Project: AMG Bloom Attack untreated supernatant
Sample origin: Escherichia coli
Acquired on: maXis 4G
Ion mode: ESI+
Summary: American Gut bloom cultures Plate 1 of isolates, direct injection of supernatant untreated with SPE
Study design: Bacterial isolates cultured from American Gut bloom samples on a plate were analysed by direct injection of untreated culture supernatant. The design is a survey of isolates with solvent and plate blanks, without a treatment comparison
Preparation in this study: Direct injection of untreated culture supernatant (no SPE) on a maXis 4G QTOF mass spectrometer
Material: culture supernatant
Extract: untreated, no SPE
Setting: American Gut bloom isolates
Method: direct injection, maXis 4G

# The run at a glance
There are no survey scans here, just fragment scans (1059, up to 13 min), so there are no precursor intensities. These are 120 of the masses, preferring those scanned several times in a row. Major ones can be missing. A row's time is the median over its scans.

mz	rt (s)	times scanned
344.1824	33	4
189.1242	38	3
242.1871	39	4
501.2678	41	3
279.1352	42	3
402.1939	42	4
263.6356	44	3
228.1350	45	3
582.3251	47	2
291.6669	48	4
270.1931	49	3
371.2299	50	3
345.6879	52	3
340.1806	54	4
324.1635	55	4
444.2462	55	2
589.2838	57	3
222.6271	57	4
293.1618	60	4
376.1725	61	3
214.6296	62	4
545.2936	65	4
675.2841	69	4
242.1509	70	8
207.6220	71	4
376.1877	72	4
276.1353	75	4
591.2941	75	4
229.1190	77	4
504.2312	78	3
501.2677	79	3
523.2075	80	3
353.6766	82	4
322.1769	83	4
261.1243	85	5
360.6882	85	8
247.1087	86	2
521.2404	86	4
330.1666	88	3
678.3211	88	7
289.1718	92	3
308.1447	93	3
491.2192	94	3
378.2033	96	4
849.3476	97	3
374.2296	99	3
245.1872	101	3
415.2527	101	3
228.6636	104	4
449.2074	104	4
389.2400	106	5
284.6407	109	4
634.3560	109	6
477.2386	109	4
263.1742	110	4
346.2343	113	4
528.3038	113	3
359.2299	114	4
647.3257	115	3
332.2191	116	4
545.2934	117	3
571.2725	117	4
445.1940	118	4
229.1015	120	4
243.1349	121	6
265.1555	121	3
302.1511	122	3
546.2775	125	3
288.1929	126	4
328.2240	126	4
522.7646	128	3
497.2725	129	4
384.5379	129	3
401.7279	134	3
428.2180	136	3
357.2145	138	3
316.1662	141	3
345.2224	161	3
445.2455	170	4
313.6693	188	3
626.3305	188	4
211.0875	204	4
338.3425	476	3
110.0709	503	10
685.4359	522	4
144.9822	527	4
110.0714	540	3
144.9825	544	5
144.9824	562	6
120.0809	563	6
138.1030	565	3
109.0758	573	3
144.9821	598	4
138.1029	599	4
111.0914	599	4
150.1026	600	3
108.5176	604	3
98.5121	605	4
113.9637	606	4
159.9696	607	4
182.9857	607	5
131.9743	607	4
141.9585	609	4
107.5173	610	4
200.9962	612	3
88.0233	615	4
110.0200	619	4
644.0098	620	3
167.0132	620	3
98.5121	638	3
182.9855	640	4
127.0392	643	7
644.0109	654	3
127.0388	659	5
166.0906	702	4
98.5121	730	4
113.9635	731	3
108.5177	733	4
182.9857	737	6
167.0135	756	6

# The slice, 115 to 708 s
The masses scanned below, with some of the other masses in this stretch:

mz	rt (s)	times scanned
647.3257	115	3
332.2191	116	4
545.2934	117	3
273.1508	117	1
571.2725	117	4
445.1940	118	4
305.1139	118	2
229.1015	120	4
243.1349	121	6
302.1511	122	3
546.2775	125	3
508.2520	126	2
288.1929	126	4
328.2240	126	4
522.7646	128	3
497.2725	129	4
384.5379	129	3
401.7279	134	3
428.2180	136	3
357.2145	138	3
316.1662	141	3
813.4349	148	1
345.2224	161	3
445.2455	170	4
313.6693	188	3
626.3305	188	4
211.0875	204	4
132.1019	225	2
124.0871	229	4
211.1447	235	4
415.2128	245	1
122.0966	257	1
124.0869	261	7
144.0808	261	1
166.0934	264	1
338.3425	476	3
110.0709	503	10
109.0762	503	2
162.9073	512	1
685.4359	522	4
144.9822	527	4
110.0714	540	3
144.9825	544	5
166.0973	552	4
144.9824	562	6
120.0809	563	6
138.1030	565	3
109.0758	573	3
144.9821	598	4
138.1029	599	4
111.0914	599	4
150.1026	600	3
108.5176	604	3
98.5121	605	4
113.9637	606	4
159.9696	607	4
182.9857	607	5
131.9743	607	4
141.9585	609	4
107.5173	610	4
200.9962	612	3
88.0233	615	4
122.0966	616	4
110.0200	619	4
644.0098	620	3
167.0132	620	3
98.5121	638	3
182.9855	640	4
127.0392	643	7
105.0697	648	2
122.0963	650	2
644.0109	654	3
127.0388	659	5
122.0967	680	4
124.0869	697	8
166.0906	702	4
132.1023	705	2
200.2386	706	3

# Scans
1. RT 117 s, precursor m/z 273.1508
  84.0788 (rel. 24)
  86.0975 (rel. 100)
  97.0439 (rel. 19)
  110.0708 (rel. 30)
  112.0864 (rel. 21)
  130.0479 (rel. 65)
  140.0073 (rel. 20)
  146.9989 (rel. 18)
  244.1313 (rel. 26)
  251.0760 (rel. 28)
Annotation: Unassigned.

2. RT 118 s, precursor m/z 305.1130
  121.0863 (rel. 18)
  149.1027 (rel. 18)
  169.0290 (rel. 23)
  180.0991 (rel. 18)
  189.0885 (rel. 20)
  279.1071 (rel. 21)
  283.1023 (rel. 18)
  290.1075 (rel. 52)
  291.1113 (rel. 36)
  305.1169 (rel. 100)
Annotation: Low-mass fragments fit 121.0863 C5H13O3+.

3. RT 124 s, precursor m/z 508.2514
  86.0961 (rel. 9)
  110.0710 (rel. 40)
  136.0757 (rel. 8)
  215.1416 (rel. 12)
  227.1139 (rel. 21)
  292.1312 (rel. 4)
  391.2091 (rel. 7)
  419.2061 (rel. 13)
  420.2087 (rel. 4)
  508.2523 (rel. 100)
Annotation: Ion formula probably C22H34N7O7+.
Peaks:
86.0961 = C5H12N+
110.0710 = C5H8N3+
136.0757 = C8H10NO+
215.1416 = C13H17N3+•
391.2091 = C18H27N6O4+ (C4H7NO3 lost)
419.2061 = C19H27N6O5+ (C3H7NO2 lost)
508.2523 = C22H34N7O7+ (precursor)

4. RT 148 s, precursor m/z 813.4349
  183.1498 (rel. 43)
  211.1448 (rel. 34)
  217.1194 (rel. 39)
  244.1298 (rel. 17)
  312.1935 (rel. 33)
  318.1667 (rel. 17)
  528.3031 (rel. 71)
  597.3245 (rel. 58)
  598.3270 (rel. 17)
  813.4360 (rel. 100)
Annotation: Likely formula C36H60N8O13 ([M+H]+, ion C36H61N8O13+).
Peaks:
183.1498 = C10H19N2O+
211.1448 = C11H19N2O2+
813.4360 = C36H61N8O13+ (precursor)

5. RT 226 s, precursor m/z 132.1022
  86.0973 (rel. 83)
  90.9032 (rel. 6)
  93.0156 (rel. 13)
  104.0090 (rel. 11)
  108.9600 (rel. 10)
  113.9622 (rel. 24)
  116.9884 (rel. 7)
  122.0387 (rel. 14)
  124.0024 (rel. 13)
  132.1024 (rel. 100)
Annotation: Composition C6H14NO2+; not identified further. This scan alone may not settle the call.

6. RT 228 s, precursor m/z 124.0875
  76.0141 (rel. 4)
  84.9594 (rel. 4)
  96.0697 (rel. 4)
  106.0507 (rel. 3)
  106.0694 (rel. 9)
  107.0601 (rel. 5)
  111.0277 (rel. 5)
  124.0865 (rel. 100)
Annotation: Likely formula C6H9N3 ([M+H]+, ion C6H10N3+).

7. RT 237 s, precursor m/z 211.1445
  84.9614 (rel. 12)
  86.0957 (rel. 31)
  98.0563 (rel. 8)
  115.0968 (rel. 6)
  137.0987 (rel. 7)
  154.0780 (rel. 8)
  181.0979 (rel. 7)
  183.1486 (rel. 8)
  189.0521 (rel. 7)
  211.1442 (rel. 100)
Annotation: Likely formula C11H18N2O2 ([M+H]+, ion C11H19N2O2+).

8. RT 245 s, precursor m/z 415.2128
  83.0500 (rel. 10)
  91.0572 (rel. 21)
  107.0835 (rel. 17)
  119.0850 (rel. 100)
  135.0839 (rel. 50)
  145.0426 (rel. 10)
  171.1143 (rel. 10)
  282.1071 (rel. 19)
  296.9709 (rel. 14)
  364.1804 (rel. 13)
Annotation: Likely formula C24H30O6 ([M+H]+, ion C24H31O6+).

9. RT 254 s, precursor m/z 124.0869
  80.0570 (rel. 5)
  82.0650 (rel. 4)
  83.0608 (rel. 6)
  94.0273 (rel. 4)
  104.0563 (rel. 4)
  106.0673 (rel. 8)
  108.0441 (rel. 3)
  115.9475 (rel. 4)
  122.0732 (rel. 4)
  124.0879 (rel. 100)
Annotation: Ion formula probably C6H10N3+.

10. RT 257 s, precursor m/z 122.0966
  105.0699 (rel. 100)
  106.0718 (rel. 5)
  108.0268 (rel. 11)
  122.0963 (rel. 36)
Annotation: Composition C8H12N+; not identified further. This scan alone may not settle the call.
Peaks:
105.0699 = C8H9+ (NH3 lost)
122.0963 = C8H12N+ (precursor)

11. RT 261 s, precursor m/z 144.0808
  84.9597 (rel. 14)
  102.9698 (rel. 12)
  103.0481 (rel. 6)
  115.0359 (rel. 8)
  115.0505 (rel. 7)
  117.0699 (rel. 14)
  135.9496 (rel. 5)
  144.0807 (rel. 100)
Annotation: Ion formula probably C10H10N+.

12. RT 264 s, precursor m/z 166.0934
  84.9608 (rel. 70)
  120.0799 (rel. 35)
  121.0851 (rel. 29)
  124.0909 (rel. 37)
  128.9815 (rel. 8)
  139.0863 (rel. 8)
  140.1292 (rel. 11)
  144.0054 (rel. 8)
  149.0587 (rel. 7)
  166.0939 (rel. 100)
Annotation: Low-mass fragments fit 121.0851 C5H13O3+.

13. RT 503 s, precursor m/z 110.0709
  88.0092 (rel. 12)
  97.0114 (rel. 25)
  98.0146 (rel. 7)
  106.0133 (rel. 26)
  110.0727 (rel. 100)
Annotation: Likely formula C5H7N3 ([M+H]+, ion C5H8N3+).

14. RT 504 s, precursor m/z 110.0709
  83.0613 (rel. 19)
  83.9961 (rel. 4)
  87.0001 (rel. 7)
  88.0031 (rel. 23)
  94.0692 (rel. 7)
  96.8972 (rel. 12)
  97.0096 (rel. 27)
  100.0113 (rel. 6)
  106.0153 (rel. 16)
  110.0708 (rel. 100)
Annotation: Likely formula C5H7N3 ([M+H]+, ion C5H8N3+).

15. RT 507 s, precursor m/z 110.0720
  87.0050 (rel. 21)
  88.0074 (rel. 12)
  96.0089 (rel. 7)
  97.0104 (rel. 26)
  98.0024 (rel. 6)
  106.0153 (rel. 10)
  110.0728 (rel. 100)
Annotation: Likely formula C5H7N3 ([M+H]+, ion C5H8N3+).

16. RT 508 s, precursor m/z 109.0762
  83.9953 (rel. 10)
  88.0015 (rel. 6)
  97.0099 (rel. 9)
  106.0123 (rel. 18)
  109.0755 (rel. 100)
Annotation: Composition C6H9N2+; not identified further. This scan alone may not settle the call.

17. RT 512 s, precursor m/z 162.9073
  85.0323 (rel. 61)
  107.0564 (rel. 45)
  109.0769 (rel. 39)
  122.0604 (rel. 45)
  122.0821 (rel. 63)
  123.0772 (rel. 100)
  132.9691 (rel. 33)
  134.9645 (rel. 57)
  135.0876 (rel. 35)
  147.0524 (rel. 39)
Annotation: No annotation.

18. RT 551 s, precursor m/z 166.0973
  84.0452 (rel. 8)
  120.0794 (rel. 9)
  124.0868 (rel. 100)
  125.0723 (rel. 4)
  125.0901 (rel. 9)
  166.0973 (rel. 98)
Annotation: Likely formula C8H11N3O ([M+H]+, ion C8H12N3O+).
Peaks:
84.0452 = C4H6NO+ (C4H6N2 lost)
124.0868 = C6H10N3+ (C2H2O lost)
166.0973 = C8H12N3O+ (precursor)

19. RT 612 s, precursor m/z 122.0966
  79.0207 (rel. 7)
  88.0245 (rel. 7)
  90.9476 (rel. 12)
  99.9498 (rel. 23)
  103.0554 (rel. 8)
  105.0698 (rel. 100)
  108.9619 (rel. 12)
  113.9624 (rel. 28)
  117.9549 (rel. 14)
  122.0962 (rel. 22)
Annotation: Composition C8H12N+; not identified further. Class: Benzene and substituted derivatives.
Peaks:
105.0698 = C8H9+ (NH3 lost)
122.0962 = C8H12N+ (precursor)

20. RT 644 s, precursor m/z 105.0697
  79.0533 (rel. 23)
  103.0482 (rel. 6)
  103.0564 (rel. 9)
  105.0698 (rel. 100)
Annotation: Composition C8H9+; not identified further.
Possible structures for C8H10O [M+H-H2O]+ (probability):
10% 1-Phenylethanol, CC(O)c1ccccc1
4% 2-Phenylethanol, OCCc1ccccc1
3% 3-methylbenzyl alcohol, Cc1cccc(CO)c1
83% not listed
Peaks:
79.0533 = C6H7+ (C2H2 lost)
105.0698 = C8H9+ (precursor)

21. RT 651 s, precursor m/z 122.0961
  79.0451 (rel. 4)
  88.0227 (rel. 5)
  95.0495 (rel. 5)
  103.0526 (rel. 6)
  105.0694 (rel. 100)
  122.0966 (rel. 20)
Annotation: Composition C8H12N+; not identified further. Class: Benzene and substituted derivatives.
Peaks:
105.0694 = C8H9+ (NH3 lost)
122.0966 = C8H12N+ (precursor)

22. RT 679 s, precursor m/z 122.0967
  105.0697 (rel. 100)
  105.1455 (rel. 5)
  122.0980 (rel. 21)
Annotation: Composition C8H12N+; not identified further. Class: Benzene and substituted derivatives.
Peaks:
105.0697 = C8H9+ (NH3 lost)
122.0980 = C8H12N+ (precursor)

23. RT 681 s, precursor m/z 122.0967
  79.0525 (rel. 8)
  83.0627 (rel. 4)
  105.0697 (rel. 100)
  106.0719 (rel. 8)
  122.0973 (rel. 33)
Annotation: Composition C8H12N+; not identified further. Class: Benzene and substituted derivatives. This scan alone may not settle the call.
Peaks:
105.0697 = C8H9+ (NH3 lost)
122.0973 = C8H12N+ (precursor)

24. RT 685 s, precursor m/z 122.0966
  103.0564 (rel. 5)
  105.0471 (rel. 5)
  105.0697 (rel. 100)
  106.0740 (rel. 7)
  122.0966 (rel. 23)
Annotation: Composition C8H12N+; not identified further. Class: Benzene and substituted derivatives.
Peaks:
105.0697 = C8H9+ (NH3 lost)
122.0966 = C8H12N+ (precursor)

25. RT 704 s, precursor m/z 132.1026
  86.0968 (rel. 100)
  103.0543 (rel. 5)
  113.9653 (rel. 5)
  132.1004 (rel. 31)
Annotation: Likely formula C6H13NO2 ([M+H]+, ion C6H14NO2+). Class: Carboxylic acids and derivatives.
Peaks:
86.0968 = C5H12N+ (CH2O2 lost)

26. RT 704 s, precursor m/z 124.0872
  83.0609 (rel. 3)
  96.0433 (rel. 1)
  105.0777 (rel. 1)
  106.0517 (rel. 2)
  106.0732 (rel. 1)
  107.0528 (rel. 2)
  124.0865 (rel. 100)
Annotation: Composition C6H10N3+; not identified further.
Peaks:
83.0609 = C4H7N2+ (C2H3N lost)
106.0517 = C6H6N2+•
124.0865 = C6H10N3+ (precursor)

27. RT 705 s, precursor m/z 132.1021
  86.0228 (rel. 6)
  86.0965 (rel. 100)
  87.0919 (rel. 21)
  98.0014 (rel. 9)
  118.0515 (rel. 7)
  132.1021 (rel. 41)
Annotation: Likely formula C6H13NO2 ([M+H]+, ion C6H14NO2+). Class: Carboxylic acids and derivatives.
Peaks:
86.0965 = C5H12N+ (CH2O2 lost)
132.1021 = C6H14NO2+ (precursor)

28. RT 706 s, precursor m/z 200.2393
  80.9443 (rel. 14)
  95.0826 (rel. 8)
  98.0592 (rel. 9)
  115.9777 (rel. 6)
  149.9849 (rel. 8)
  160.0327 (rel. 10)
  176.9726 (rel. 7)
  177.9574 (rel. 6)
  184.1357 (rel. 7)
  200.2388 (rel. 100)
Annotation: Ion formula probably C13H30N+. This scan alone may not settle the call.

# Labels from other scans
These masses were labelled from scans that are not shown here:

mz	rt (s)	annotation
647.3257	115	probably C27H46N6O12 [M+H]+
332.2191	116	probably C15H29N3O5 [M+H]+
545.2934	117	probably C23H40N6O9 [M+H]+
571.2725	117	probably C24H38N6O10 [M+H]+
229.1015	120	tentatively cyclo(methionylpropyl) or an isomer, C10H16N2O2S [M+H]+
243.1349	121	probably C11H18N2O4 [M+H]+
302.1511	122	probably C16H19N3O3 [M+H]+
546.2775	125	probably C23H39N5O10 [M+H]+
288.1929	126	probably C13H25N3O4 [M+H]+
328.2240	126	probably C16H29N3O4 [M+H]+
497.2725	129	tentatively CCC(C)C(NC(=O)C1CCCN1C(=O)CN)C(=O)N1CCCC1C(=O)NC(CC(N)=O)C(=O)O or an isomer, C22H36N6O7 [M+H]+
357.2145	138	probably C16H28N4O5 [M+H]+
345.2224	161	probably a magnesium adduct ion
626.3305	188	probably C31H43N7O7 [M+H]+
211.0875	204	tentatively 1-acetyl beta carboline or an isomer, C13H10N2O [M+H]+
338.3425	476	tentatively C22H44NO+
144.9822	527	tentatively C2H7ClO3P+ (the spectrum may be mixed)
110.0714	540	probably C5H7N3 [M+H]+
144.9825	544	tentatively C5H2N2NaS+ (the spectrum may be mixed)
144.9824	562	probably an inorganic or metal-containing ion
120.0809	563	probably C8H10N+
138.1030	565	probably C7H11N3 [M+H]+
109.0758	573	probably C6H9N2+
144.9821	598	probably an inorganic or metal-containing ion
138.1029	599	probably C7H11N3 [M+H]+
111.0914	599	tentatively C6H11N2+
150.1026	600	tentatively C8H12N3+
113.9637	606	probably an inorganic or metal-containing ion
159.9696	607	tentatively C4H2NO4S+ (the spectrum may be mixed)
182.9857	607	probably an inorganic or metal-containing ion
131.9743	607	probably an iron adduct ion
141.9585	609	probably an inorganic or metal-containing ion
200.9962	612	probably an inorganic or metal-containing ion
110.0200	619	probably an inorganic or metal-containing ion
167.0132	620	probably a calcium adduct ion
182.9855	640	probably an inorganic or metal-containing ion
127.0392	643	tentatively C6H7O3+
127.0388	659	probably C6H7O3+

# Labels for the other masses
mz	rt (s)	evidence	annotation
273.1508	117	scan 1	unlabelled
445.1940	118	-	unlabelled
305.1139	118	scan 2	unlabelled
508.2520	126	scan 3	tentatively C22H34N7O7+
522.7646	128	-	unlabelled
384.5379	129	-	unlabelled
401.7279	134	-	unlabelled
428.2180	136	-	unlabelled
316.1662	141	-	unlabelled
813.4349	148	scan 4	probably C36H60N8O13 [M+H]+
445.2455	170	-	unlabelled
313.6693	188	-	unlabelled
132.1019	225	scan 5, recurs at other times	probably C6H14NO2+ (perhaps background, or a peak's tail)
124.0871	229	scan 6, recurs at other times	probably C6H9N3 [M+H]+ (perhaps background, or a peak's tail)
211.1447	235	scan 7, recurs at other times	probably C11H18N2O2 [M+H]+ (perhaps background, or a peak's tail)
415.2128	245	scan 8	probably C24H30O6 [M+H]+
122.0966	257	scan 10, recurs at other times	probably C8H12N+ (perhaps background, or a peak's tail)
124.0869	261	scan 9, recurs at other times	tentatively C6H10N3+ (perhaps background, or a peak's tail)
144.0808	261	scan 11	tentatively C10H10N+
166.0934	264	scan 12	unlabelled
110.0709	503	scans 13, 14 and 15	probably C5H7N3 [M+H]+
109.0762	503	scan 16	probably C6H9N2+
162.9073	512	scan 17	unlabelled
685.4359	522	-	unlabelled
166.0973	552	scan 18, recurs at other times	probably C8H11N3O [M+H]+ (perhaps background, or a peak's tail)
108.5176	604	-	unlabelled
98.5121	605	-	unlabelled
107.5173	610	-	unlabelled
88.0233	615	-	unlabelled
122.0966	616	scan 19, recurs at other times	C8H12N+ (perhaps background, or a peak's tail)
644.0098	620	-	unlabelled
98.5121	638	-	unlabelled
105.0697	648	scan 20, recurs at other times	C8H9+ (perhaps background, or a peak's tail)
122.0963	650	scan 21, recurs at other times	C8H12N+ (perhaps background, or a peak's tail)
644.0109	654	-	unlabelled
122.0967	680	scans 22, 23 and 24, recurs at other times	C8H12N+ (perhaps background, or a peak's tail)
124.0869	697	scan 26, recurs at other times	C6H10N3+ (perhaps background, or a peak's tail)
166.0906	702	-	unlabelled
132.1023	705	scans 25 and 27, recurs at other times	probably C6H13NO2 [M+H]+ (perhaps background, or a peak's tail)
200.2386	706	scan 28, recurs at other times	tentatively C13H30N+ (perhaps background, or a peak's tail)